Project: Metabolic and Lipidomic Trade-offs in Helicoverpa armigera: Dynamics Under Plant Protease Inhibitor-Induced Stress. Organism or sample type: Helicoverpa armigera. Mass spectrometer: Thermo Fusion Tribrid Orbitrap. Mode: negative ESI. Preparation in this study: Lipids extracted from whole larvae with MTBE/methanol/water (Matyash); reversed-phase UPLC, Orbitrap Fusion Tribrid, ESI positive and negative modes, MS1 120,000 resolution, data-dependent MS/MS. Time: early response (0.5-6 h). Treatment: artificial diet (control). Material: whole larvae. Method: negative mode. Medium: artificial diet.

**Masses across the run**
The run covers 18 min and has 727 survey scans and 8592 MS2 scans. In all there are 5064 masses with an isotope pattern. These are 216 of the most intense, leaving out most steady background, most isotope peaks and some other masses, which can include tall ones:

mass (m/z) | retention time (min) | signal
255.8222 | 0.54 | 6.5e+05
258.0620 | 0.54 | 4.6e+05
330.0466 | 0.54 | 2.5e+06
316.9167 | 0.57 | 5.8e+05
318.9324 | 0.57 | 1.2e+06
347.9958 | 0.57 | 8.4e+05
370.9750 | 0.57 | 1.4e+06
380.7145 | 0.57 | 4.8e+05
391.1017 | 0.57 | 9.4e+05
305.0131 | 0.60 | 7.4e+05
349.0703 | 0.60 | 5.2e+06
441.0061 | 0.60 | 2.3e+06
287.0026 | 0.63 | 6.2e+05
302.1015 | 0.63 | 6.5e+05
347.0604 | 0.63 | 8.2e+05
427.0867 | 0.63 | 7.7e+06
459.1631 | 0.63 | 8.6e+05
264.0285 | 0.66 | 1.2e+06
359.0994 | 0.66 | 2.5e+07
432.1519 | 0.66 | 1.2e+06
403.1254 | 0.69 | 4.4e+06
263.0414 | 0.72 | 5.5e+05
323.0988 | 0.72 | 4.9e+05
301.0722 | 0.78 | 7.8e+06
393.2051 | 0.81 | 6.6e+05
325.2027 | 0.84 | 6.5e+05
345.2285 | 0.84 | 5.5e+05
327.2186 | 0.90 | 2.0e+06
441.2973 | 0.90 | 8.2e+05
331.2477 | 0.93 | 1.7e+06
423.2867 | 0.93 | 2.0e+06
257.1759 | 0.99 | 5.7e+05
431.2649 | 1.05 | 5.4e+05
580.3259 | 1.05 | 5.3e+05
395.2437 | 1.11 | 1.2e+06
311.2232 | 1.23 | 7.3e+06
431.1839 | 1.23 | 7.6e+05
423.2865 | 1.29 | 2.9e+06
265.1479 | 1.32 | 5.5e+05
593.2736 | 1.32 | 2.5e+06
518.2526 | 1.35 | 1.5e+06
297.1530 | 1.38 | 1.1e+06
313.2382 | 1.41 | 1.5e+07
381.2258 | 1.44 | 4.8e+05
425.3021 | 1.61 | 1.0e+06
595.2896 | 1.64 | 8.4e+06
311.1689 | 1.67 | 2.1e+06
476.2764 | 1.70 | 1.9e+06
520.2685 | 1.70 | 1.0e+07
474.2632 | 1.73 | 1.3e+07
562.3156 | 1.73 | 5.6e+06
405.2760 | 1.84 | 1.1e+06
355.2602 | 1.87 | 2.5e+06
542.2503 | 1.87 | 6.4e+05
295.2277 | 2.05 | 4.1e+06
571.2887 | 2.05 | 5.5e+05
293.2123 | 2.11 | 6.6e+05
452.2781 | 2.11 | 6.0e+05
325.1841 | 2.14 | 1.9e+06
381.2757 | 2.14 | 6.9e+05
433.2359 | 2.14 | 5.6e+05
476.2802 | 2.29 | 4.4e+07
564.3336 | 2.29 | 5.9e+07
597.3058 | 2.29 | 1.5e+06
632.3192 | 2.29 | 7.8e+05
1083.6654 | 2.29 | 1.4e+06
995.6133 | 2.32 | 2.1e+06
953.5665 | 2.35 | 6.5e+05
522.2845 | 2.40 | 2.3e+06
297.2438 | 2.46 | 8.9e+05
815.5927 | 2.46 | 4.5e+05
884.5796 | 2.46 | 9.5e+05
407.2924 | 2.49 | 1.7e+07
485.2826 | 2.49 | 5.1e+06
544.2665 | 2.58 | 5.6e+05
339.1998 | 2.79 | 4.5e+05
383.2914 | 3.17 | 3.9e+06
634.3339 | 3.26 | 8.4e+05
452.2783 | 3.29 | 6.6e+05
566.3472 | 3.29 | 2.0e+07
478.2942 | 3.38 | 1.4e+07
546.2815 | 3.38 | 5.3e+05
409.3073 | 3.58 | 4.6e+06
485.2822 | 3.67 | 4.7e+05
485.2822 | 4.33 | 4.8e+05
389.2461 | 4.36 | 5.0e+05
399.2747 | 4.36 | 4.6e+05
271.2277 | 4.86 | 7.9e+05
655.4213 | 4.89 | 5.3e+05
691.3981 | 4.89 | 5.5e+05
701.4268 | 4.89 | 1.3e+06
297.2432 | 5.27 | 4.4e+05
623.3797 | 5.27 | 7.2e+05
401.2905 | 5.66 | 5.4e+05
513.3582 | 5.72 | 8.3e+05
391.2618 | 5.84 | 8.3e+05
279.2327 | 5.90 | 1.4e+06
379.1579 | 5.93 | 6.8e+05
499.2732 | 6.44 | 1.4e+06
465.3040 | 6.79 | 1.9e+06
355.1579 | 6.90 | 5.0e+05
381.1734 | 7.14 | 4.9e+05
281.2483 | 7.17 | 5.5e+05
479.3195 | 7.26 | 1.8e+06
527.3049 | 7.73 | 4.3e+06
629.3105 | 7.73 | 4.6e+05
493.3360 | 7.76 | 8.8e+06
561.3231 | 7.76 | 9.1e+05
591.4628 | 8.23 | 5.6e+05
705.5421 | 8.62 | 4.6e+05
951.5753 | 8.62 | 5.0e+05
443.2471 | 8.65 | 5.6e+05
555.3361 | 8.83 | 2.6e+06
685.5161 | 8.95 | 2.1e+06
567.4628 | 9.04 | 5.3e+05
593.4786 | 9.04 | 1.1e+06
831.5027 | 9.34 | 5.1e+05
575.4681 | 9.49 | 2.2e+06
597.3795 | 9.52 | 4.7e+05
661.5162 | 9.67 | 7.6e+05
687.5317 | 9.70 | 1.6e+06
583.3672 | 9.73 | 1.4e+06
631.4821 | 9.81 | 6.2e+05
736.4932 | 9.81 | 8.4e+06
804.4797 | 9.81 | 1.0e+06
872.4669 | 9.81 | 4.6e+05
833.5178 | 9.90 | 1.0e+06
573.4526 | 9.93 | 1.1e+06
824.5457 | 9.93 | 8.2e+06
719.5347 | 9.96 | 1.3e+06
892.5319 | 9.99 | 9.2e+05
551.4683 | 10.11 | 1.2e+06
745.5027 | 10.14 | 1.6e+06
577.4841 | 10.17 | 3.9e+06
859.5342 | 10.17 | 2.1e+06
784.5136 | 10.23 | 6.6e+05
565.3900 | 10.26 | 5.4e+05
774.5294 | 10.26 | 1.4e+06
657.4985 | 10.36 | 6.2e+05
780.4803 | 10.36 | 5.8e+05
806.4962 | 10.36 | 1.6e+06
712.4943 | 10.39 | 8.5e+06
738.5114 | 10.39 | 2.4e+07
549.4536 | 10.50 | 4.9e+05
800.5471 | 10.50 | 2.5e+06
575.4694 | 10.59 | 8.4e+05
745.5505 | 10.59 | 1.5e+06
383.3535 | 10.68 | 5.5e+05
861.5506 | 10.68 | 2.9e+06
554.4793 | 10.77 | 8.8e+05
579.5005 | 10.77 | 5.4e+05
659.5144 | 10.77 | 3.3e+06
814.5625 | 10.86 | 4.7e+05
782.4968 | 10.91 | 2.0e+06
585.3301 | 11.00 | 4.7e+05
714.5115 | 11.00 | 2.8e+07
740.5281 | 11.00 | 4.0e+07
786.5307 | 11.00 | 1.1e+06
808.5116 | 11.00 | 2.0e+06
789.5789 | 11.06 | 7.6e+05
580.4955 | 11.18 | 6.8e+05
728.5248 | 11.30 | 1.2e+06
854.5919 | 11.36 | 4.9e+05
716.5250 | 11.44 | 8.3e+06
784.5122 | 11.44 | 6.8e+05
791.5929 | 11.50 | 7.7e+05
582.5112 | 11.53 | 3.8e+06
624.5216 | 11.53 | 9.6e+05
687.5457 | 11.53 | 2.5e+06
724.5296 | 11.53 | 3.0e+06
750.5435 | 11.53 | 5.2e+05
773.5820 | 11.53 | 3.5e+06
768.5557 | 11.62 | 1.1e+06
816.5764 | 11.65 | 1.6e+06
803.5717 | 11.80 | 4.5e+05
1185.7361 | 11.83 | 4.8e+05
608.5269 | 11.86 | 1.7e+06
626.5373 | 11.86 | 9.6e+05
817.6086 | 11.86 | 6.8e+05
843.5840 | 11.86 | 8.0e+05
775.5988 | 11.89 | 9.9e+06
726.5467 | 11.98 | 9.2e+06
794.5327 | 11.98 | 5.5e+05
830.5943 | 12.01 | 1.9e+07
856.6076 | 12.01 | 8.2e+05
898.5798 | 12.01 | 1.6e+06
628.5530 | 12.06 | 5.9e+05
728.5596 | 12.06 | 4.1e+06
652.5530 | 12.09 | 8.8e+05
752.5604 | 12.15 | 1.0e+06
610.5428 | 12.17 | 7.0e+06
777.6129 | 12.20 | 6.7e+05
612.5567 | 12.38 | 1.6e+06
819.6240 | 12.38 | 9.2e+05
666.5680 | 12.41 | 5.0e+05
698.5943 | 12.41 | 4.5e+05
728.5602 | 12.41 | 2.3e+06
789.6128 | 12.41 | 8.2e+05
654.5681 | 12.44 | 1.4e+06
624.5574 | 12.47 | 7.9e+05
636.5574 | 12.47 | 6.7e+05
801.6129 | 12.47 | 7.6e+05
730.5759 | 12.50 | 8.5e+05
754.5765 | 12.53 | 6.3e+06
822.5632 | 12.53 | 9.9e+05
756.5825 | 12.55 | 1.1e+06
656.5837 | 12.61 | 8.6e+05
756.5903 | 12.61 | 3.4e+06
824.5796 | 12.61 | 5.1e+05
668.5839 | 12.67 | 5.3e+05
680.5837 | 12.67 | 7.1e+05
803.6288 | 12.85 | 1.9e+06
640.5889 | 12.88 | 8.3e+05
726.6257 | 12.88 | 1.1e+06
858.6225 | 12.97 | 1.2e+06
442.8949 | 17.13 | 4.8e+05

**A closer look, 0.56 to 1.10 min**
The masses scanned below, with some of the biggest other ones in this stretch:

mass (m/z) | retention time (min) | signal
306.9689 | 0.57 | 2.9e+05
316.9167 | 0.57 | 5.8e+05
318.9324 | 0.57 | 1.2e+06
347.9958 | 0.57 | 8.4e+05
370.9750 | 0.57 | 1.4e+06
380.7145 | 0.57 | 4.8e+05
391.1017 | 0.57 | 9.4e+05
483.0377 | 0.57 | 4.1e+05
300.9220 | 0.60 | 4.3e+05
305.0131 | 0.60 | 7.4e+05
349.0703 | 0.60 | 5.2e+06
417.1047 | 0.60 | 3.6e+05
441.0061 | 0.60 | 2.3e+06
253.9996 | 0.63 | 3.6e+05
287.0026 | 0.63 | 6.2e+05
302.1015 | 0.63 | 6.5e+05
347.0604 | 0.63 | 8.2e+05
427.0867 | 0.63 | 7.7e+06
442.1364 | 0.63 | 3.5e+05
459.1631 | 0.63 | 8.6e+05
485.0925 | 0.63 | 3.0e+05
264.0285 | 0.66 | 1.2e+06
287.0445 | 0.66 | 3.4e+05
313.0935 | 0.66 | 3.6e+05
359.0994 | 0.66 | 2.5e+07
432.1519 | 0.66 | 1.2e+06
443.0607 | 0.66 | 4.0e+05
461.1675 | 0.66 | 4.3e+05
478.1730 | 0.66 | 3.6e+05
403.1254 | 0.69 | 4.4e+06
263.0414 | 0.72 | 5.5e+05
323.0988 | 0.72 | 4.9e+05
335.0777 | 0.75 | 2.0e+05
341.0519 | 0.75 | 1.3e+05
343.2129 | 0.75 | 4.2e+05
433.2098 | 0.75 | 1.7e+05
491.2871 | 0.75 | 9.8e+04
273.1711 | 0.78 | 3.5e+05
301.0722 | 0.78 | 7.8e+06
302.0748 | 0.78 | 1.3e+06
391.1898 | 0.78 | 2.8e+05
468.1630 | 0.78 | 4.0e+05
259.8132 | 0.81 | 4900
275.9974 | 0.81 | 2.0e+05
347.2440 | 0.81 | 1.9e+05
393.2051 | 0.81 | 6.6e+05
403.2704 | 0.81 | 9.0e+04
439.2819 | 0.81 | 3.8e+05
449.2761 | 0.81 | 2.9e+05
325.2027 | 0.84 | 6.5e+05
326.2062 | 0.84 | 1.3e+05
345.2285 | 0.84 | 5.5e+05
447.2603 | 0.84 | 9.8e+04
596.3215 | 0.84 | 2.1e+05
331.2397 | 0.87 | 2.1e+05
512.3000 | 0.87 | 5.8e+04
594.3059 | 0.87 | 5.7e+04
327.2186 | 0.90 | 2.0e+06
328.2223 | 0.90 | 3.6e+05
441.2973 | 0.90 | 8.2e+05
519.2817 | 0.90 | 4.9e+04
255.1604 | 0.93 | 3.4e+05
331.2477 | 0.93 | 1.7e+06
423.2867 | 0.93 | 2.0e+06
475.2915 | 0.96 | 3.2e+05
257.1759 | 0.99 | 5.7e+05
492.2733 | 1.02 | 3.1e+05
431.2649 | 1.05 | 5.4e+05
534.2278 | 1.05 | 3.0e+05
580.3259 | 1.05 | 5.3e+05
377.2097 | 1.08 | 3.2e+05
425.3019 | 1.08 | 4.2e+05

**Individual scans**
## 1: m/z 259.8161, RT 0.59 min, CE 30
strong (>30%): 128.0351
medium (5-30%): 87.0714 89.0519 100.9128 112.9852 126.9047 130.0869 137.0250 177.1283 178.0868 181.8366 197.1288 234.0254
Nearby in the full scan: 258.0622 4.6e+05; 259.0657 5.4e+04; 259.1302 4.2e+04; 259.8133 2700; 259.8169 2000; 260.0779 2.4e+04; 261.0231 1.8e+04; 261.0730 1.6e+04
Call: Likely inorganic or metal-containing ion. A better scan would help confirm this. (p = 0.78) The spectrum may be mixed.

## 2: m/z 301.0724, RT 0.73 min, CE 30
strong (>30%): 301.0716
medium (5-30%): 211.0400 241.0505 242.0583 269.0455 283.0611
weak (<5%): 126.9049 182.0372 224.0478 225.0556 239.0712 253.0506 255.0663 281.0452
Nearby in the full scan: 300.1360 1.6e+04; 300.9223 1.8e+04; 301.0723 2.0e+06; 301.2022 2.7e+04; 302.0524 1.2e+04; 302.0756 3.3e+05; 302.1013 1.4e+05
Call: Composition C16H13O6-; not identified further. (p = 1.00).
Peaks:
  m/z 301.0716 C16H13O6- (precursor)
  m/z 283.0611 C16H11O5- (loss of H2O)
  m/z 269.0455 C15H9O5- (loss of CH4O)
  m/z 255.0663 C15H11O4- (loss of CH2O2)
  m/z 242.0583 C14H10O4-•
  m/z 241.0505 C14H9O4- (loss of C2H4O2)
  m/z 239.0712 C15H11O3- (loss of CH2O3)
  m/z 225.0556 C14H9O3- (loss of C2H4O3)
  m/z 224.0478 C14H8O3-•
  m/z 211.0400 C13H7O3- (loss of C3H6O3)

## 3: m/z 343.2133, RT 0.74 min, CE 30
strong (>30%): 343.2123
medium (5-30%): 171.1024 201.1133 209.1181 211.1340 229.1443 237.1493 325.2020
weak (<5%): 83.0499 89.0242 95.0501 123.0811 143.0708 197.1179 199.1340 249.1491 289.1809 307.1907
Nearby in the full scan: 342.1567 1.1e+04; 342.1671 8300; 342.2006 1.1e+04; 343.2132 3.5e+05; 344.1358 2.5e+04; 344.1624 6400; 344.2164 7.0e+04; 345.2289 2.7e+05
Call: Composition C18H31O6-; not identified further. (p = 1.00). Likely class: Fatty Acyls.
Peaks:
  m/z 343.2123 C18H31O6- (precursor)
  m/z 325.2020 C18H29O5- (loss of H2O)
  m/z 307.1907 C18H27O4- (loss of 2 H2O)
  m/z 289.1809 C18H25O3- (loss of 3 H2O)
  m/z 249.1491 C15H21O3-
  m/z 237.1493 C14H21O3- (loss of C4H10O3)
  m/z 229.1443 C12H21O4- (loss of C6H10O2)
  m/z 211.1340 C12H19O3- (loss of C6H12O3)
  m/z 209.1181 C12H17O3- (loss of C6H14O3)
  m/z 201.1133 C10H17O4- (loss of C8H14O2)
  m/z 199.1340 C11H19O3- (loss of C7H12O3)
  m/z 197.1179 C11H17O3- (loss of C7H14O3)
  m/z 171.1024 C9H15O3- (loss of C9H16O3)
  m/z 143.0708 C7H11O3-
  m/z 123.0811 C8H11O-
  m/z 95.0501 C6H7O-
  m/z 89.0242 C3H5O3-
  m/z 83.0499 C5H7O-

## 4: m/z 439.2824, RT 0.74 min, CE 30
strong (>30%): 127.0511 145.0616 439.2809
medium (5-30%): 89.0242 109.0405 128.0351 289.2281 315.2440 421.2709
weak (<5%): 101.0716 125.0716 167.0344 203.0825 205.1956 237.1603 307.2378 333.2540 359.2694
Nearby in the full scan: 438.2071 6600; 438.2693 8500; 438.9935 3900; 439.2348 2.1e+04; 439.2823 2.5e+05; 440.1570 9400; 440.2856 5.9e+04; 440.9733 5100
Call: Ion C23H39N2O6-, likely [M-H]- of C23H40N2O6; structure open. (p = 0.97). Likely class: Carboxylic acids and derivatives.
Peaks:
  m/z 439.2809 C23H39N2O6- (precursor)
  m/z 421.2709 C23H37N2O5- (loss of H2O)
  m/z 315.2440 C20H31N2O- (loss of C3H8O5)
  m/z 289.2281 C18H29N2O- (loss of C5H10O5)
  m/z 145.0616 C5H9N2O3-
  m/z 128.0351 C5H6NO3-
  m/z 127.0511 C5H7N2O2-
  m/z 109.0405 C5H5N2O-
  m/z 101.0716 C4H9N2O-
  m/z 89.0242 C3H5O3-

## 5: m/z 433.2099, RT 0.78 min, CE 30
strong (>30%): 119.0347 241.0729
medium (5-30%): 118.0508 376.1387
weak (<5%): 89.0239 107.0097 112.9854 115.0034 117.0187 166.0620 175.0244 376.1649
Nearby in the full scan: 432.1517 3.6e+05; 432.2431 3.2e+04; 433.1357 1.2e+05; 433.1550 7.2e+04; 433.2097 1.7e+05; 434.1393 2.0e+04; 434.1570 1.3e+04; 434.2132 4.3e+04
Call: Candidate ion formulas, none certain: C21H29N4O6- 0.60. The first would be C21H30N4O6 as [M-H]-. Assuming C21H29N4O6-: assigned product ions: 241.0729 C12H9N4O2-, 119.0347 C4H7O4-, 118.0508 C4H8NO3-. The spectrum may be mixed.

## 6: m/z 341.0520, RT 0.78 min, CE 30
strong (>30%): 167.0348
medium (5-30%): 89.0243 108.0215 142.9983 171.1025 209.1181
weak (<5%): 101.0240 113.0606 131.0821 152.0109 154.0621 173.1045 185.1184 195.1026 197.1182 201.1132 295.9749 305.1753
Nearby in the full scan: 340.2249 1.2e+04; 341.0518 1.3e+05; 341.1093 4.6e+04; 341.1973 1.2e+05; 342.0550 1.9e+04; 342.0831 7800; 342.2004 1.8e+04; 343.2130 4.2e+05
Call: Ion C14H13O10-, likely [M-H]- of C14H14O10; structure open. (p = 0.93).
Peaks:
  m/z 167.0348 C8H7O4- (loss of C6H6O6)
  m/z 142.9983 C5H3O5- (loss of C9H10O5)
  m/z 89.0243 C3H5O3-

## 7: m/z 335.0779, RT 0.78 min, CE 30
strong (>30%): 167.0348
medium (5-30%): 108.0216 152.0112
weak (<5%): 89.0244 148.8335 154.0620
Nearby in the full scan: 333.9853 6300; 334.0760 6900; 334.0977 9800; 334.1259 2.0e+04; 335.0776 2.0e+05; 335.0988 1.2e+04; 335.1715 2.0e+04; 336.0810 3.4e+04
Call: Composition C16H15O8-; not identified further. (p = 0.98). Likely class: Benzene and substituted derivatives.
Peaks:
  m/z 167.0348 C8H7O4- (loss of C8H8O4)

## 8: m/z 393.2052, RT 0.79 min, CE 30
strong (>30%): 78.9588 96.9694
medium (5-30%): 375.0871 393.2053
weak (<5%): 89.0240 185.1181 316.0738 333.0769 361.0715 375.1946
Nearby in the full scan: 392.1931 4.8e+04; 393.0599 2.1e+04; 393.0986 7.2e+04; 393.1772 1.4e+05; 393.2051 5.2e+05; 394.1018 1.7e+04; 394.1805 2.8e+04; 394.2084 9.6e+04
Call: Ion C18H34O7P-, likely [M-H]- of C18H35O7P; structure open. (p = 0.98).
Peaks:
  m/z 393.2053 C18H34O7P- (precursor)
  m/z 185.1181 C10H17O3-
  m/z 96.9694 H2O4P-
  m/z 78.9588 O3P-

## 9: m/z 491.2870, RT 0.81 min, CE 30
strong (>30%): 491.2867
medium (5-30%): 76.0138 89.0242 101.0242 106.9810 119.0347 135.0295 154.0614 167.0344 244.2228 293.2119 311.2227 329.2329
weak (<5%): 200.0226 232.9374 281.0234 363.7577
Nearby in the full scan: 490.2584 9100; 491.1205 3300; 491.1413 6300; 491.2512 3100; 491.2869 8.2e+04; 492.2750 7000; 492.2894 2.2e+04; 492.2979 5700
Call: Ion C24H43O10-, likely [M-H]- of C24H44O10; structure open. (p = 0.94). Likely class: Fatty Acyls.
Peaks:
  m/z 491.2867 C24H43O10- (precursor)
  m/z 329.2329 C18H33O5- (loss of C6H10O5)
  m/z 311.2227 C18H31O4- (loss of C6H12O6)
  m/z 293.2119 C18H29O3- (loss of C6H14O7)
  m/z 167.0344 C8H7O4-
  m/z 135.0295 C4H7O5-
  m/z 119.0347 C4H7O4-
  m/z 101.0242 C4H5O3-
  m/z 89.0242 C3H5O3-

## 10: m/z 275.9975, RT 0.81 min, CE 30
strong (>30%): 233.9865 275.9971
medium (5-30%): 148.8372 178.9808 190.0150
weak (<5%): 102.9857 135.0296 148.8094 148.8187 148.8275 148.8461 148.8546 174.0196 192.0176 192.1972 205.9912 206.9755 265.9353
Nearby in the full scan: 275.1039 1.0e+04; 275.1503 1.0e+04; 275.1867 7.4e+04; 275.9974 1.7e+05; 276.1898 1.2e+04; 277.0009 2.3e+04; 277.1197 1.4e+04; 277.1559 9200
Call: Ion C12H6NO5S-, likely [M-H]- of C12H7NO5S; structure open. (p = 0.92)

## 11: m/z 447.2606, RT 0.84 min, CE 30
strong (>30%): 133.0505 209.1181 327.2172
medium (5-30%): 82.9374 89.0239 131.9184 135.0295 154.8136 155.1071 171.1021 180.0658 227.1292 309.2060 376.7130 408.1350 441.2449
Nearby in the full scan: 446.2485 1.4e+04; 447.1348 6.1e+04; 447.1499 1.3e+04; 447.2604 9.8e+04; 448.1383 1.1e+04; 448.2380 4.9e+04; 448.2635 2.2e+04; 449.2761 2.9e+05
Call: Composition C22H39O9-; not identified further. (p = 0.95). Likely class: Fatty Acyls.
Peaks:
  m/z 327.2172 C18H31O5- (loss of C4H8O4)
  m/z 309.2060 C18H29O4- (loss of C4H10O5)
  m/z 227.1292 C12H19O4-
  m/z 209.1181 C12H17O3-
  m/z 171.1021 C9H15O3-
  m/z 155.1071 C9H15O2-
  m/z 135.0295 C4H7O5-
  m/z 133.0505 C5H9O4-
  m/z 89.0239 C3H5O3-

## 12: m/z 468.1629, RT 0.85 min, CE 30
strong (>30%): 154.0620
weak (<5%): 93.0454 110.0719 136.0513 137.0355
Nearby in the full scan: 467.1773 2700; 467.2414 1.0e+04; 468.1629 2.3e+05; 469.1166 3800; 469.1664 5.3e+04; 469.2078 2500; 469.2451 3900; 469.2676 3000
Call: Candidate ion formulas, none certain: C20H26N3O10- 0.88; C21H30N3O5S2- 0.08. The first would be C20H27N3O10 as [M-H]-. Assuming C20H26N3O10-: assigned product ions: 154.0620 C6H8N3O2-, 137.0355 C6H5N2O2-.

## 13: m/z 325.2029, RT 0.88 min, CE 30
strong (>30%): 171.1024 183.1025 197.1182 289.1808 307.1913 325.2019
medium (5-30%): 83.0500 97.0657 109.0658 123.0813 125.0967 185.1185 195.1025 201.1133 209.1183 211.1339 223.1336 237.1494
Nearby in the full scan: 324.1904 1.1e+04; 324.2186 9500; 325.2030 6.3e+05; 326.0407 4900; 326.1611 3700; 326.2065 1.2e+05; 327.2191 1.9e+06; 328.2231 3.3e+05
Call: Composition C18H29O5-; not identified further. (p = 1.00).
Peaks:
  m/z 325.2019 C18H29O5- (precursor)
  m/z 307.1913 C18H27O4- (loss of H2O)
  m/z 289.1808 C18H25O3- (loss of 2 H2O)
  m/z 237.1494 C14H21O3- (loss of C4H8O2)
  m/z 223.1336 C13H19O3- (loss of C5H10O2)
  m/z 211.1339 C12H19O3- (loss of C6H10O2)
  m/z 209.1183 C12H17O3- (loss of C6H12O2)
  m/z 201.1133 C10H17O4- (loss of C8H12O)
  m/z 197.1182 C11H17O3- (loss of C7H12O2)
  m/z 195.1025 C11H15O3- (loss of C7H14O2)
  m/z 185.1185 C10H17O3- (loss of C8H12O2)
  m/z 183.1025 C10H15O3- (loss of C8H14O2)
  m/z 171.1024 C9H15O3- (loss of C9H14O2)
  m/z 125.0967 C8H13O-
  m/z 123.0813 C8H11O-
  m/z 109.0658 C7H9O-
  m/z 97.0657 C6H9O-
  m/z 83.0500 C5H7O-

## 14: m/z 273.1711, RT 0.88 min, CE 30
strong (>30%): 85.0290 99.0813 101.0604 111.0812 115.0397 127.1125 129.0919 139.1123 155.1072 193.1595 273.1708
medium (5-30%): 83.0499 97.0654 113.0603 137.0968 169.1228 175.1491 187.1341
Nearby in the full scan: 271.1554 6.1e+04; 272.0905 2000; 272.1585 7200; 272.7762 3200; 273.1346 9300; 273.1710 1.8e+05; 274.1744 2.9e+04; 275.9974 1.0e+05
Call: Tentatively the lipid FA 14:1;O3 (C14H26O5, [M-H]-). (p = 0.50).
Peaks:
  m/z 273.1708 C14H25O5- (precursor)
  m/z 193.1595 C13H21O- (loss of CH4O4)
  m/z 187.1341 C10H19O3- (loss of C4H6O2)
  m/z 175.1491 C13H19-
  m/z 169.1228 C10H17O2- (loss of C4H8O3)
  m/z 155.1072 C9H15O2- (loss of C5H10O3)
  m/z 139.1123 C9H15O- (loss of C5H10O4)
  m/z 137.0968 C9H13O- (loss of C5H12O4)
  m/z 129.0919 C7H13O2- (loss of C7H12O3)
  m/z 127.1125 C8H15O- (loss of C6H10O4)
  m/z 115.0397 C5H7O3- (loss of C9H18O2)
  m/z 113.0603 C6H9O2- (loss of C8H16O3)
  m/z 111.0812 C7H11O- (loss of C7H14O4)
  m/z 101.0604 C5H9O2- (loss of C9H16O3)
  m/z 99.0813 C6H11O- (loss of C8H14O4)
  m/z 97.0654 C6H9O- (loss of C8H16O4)
  m/z 85.0290 C4H5O2- (loss of C10H20O3)
  m/z 83.0499 C5H7O- (loss of C9H18O4)

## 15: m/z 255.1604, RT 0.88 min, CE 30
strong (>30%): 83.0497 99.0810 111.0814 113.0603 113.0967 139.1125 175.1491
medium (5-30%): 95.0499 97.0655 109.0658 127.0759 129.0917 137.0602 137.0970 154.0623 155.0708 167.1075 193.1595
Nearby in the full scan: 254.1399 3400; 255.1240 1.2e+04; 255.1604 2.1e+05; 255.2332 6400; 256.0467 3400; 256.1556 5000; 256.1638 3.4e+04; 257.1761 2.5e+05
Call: Composition C14H23O4-; not identified further. (p = 1.00).
Peaks:
  m/z 193.1595 C13H21O- (loss of CH2O3)
  m/z 175.1491 C13H19- (loss of CH4O4)
  m/z 167.1075 C10H15O2- (loss of C4H8O2)
  m/z 155.0708 C8H11O3- (loss of C6H12O)
  m/z 139.1125 C9H15O- (loss of C5H8O3)
  m/z 137.0970 C9H13O- (loss of C5H10O3)
  m/z 137.0602 C8H9O2- (loss of C6H14O2)
  m/z 129.0917 C7H13O2- (loss of C7H10O2)
  m/z 127.0759 C7H11O2- (loss of C7H12O2)
  m/z 113.0967 C7H13O- (loss of C7H10O3)
  m/z 113.0603 C6H9O2- (loss of C8H14O2)
  m/z 111.0814 C7H11O- (loss of C7H12O3)
  m/z 109.0658 C7H9O- (loss of C7H14O3)
  m/z 99.0810 C6H11O- (loss of C8H12O3)
  m/z 97.0655 C6H9O- (loss of C8H14O3)
  m/z 95.0499 C6H7O- (loss of C8H16O3)
  m/z 83.0497 C5H7O- (loss of C9H16O3)

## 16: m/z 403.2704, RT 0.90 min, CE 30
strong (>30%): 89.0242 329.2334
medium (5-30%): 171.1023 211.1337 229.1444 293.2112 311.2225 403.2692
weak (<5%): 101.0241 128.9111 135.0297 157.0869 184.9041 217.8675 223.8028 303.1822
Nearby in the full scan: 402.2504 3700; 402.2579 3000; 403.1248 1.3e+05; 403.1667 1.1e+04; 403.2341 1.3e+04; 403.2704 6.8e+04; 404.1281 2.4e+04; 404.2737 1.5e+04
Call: Composition C21H39O7-; not identified further. (p = 1.00). Likely class: Fatty Acyls.
Peaks:
  m/z 403.2692 C21H39O7- (precursor)
  m/z 329.2334 C18H33O5- (loss of C3H6O2)
  m/z 311.2225 C18H31O4- (loss of C3H8O3)
  m/z 293.2112 C18H29O3-
  m/z 229.1444 C12H21O4- (loss of C9H18O3)
  m/z 211.1337 C12H19O3- (loss of C9H20O4)
  m/z 171.1023 C9H15O3-
  m/z 89.0242 C3H5O3-

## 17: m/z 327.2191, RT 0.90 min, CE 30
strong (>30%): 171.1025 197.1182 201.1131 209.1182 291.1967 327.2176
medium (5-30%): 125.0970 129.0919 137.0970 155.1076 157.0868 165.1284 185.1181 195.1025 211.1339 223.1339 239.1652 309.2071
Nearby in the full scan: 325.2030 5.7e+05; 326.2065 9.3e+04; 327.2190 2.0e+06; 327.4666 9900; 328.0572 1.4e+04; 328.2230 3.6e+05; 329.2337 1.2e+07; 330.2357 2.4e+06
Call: Ion C18H31O5-, likely [M-H]- of C18H32O5; structure open. (p = 0.99).
Peaks:
  m/z 327.2176 C18H31O5- (precursor)
  m/z 309.2071 C18H29O4- (loss of H2O)
  m/z 291.1967 C18H27O3- (loss of 2 H2O)
  m/z 239.1652 C14H23O3- (loss of C4H8O2)
  m/z 223.1339 C13H19O3- (loss of C5H12O2)
  m/z 211.1339 C12H19O3- (loss of C6H12O2)
  m/z 209.1182 C12H17O3- (loss of C6H14O2)
  m/z 201.1131 C10H17O4- (loss of C8H14O)
  m/z 197.1182 C11H17O3- (loss of C7H14O2)
  m/z 195.1025 C11H15O3- (loss of C7H16O2)
  m/z 185.1181 C10H17O3- (loss of C8H14O2)
  m/z 171.1025 C9H15O3- (loss of C9H16O2)
  m/z 165.1284 C11H17O- (loss of C7H14O4)
  m/z 157.0868 C8H13O3- (loss of C10H18O2)
  m/z 155.1076 C9H15O2- (loss of C9H16O3)
  m/z 137.0970 C9H13O- (loss of C9H18O4)
  m/z 129.0919 C7H13O2- (loss of C11H18O3)
  m/z 125.0970 C8H13O-

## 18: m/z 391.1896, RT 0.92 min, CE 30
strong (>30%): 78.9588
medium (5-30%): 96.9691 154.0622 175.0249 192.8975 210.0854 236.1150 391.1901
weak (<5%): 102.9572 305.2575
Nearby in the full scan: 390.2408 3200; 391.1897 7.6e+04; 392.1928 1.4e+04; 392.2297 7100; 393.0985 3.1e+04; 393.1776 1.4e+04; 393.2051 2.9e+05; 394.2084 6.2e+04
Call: Best ion formula, uncertain: C18H32O7P-. (p = 0.65).
Peaks:
  m/z 391.1901 C18H32O7P- (precursor)
  m/z 96.9691 H2O4P-
  m/z 78.9588 O3P-

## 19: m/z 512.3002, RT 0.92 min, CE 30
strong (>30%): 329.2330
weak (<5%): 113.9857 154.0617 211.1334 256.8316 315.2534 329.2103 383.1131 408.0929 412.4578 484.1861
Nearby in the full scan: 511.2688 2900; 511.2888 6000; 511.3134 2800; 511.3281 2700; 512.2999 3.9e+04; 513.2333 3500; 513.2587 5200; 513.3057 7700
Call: Best ion formula, uncertain: C23H47NO9P-. (p = 0.56).
Peaks:
  m/z 329.2330 C18H33O5- (loss of C5H14NO4P)

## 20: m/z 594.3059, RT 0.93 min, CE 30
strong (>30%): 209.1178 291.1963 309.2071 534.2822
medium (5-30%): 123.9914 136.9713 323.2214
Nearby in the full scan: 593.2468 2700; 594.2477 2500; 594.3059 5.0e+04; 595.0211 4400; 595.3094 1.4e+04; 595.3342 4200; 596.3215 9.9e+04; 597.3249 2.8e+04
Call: Best ion formula, uncertain: C27H49NO11P-. Another ion of the same compound would help confirm this. (p = 0.68).
Peaks:
  m/z 534.2822 C25H45NO9P- (loss of C2H4O2)
  m/z 323.2214 C19H31O4-
  m/z 309.2071 C18H29O4-
  m/z 291.1963 C18H27O3-
  m/z 209.1178 C12H17O3-

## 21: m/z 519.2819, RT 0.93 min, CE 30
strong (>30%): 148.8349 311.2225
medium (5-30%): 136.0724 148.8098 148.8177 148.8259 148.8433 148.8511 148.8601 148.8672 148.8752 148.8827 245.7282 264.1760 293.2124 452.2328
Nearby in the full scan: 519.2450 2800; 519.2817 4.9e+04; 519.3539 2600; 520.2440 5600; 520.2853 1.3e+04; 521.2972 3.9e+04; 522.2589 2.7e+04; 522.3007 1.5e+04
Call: Best ion formula, uncertain: C25H43O11-. Some main peaks are unassigned, so the spectrum may be mixed.

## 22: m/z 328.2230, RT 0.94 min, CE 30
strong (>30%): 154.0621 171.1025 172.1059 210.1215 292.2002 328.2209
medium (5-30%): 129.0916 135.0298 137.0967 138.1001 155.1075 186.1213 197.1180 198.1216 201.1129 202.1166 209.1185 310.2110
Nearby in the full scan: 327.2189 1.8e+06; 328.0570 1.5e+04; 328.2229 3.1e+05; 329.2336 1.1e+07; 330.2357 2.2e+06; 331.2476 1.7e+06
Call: Best ion formula, uncertain: C18H31O5-. What was isolated is the M+1 isotope of that ion.

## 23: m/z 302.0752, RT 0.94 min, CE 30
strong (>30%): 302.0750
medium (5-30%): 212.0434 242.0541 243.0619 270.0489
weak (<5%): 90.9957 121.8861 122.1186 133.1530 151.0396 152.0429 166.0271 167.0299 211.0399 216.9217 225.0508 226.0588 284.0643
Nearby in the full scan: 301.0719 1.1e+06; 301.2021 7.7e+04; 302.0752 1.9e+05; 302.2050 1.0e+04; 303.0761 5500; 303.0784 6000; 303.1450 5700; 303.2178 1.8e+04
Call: Best ion formula, uncertain: C16H13O6-. What was isolated is the M+1 isotope of that ion.

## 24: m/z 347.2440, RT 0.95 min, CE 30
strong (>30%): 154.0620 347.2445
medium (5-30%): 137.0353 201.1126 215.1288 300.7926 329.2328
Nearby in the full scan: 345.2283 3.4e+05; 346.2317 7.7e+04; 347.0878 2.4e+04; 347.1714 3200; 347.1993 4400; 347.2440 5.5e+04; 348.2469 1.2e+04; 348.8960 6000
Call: Ion C18H35O6-, likely [M-H]- of C18H36O6; structure open.

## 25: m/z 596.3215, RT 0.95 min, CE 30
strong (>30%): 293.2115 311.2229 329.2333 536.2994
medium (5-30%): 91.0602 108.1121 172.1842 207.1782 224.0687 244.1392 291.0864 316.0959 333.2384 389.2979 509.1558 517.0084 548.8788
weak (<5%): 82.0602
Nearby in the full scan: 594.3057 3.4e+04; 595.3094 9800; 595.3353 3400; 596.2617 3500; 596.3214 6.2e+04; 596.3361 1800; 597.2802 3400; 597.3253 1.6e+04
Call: Tentatively the lipid LPC 18:2;O2 (C26H50NO9P, [M+HCOO]-). (p = 0.73).
Peaks:
  m/z 536.2994 C25H47NO9P- (loss of C2H4O2)
  m/z 329.2333 C18H33O5-
  m/z 316.0959 C13H19NO6P-
  m/z 311.2229 C18H31O4-
  m/z 293.2115 C18H29O3-
  m/z 291.0864 C15H15O6-
  m/z 224.0687 C7H15NO5P-

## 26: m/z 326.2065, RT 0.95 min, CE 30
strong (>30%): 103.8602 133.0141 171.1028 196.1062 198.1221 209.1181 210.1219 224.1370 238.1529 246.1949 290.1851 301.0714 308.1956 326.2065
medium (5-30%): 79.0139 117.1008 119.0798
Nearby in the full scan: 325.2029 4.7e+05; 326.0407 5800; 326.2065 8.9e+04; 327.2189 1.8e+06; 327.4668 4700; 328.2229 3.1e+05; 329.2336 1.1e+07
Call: Best ion formula, uncertain: C18H29O5-. What was isolated is the M+1 isotope of that ion.

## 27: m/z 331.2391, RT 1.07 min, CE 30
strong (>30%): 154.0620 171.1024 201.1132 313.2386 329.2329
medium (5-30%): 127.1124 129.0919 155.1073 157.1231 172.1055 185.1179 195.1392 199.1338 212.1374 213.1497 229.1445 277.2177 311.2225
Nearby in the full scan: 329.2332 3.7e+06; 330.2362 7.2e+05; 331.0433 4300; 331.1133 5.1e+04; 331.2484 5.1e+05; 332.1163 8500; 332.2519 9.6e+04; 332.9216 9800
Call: Unassigned. The spectrum may be mixed.

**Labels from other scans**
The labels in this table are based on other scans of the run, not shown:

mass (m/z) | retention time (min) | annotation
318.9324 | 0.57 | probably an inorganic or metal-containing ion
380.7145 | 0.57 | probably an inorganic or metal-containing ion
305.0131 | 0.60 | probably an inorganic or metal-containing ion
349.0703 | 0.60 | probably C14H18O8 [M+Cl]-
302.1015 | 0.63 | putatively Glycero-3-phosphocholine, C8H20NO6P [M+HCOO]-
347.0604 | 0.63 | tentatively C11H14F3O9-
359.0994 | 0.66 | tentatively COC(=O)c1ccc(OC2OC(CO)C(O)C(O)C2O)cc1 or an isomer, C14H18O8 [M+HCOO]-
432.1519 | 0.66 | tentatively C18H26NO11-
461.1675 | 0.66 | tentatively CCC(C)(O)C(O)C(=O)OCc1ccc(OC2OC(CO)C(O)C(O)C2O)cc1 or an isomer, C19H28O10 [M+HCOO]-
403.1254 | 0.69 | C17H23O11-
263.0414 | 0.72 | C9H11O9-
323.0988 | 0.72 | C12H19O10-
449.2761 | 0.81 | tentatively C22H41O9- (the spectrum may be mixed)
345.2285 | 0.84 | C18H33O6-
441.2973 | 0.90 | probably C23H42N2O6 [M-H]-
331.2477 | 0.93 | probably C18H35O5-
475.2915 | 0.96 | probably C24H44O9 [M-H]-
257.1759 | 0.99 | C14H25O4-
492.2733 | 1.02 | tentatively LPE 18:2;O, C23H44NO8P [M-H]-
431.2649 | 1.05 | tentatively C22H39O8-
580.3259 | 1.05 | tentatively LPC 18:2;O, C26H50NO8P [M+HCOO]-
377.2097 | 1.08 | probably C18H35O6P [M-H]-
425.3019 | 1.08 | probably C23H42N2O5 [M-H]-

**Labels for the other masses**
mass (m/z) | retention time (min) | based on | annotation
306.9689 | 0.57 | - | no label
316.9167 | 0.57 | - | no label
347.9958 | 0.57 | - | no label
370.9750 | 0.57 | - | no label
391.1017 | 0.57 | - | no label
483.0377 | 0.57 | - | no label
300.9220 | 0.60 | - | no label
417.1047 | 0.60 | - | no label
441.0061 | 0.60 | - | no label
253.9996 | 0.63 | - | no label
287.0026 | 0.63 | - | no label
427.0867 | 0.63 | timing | probably [M+HCOO+HCOONa]- of the molecule that gives 359.0994 (tentatively COC(=O)c1ccc(OC2OC(CO)C(O)C(O)C2O)cc1 or an isomer)
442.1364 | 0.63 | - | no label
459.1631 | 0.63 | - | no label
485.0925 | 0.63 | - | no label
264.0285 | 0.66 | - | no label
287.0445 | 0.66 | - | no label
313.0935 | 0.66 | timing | probably [M-H]- of the molecule that gives 359.0994 (tentatively COC(=O)c1ccc(OC2OC(CO)C(O)C(O)C2O)cc1 or an isomer)
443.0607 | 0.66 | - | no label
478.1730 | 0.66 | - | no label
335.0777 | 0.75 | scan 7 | C16H15O8-
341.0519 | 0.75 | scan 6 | probably C14H14O10 [M-H]-
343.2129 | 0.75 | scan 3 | C18H31O6-
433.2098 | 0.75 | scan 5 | no label
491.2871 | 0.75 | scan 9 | probably C24H44O10 [M-H]-
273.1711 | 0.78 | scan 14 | tentatively FA 14:1;O3, C14H26O5 [M-H]-
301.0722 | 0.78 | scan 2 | C16H13O6-
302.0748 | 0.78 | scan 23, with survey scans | probably an isotope peak of 301.0722
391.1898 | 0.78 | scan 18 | tentatively C18H32O7P-
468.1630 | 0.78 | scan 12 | no label
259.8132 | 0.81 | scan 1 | probably an inorganic or metal-containing ion
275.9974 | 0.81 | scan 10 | probably C12H7NO5S [M-H]-
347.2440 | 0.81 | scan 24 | probably C18H36O6 [M-H]-
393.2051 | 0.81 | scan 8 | probably C18H35O7P [M-H]-
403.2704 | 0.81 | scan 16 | C21H39O7-
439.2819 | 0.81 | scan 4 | probably C23H40N2O6 [M-H]-
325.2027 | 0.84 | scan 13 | C18H29O5-
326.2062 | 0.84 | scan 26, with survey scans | probably an isotope peak of 325.2027
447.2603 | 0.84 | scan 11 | C22H39O9-
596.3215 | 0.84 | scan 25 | tentatively LPC 18:2;O2, C26H50NO9P [M+HCOO]-
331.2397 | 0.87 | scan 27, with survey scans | probably an isotope peak of 329.2336
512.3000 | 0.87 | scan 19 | tentatively C23H47NO9P-
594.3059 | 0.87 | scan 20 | tentatively C27H49NO11P-
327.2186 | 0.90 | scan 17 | probably C18H32O5 [M-H]-
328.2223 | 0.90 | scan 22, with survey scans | probably an isotope peak of 327.2186
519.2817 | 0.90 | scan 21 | tentatively C25H43O11- (the spectrum may be mixed)
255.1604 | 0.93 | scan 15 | C14H23O4-
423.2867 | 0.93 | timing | probably [M-H-H2O]- of the molecule that gives 441.2973 (C23H42N2O6)
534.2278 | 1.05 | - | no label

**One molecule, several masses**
- At 0.66 min, 3 masses probably come from one molecule, tentatively COC(=O)c1ccc(OC2OC(CO)C(O)C(O)C2O)cc1 or an isomer (C14H18O8): 359.0994 [M+HCOO]-, 313.0935 [M-H]- and 427.0867 [M+HCOO+HCOONa]-.
- At 0.90 min, 2 masses probably come from one molecule, C23H42N2O6: 441.2973 [M-H]- and 423.2867 [M-H-H2O]-.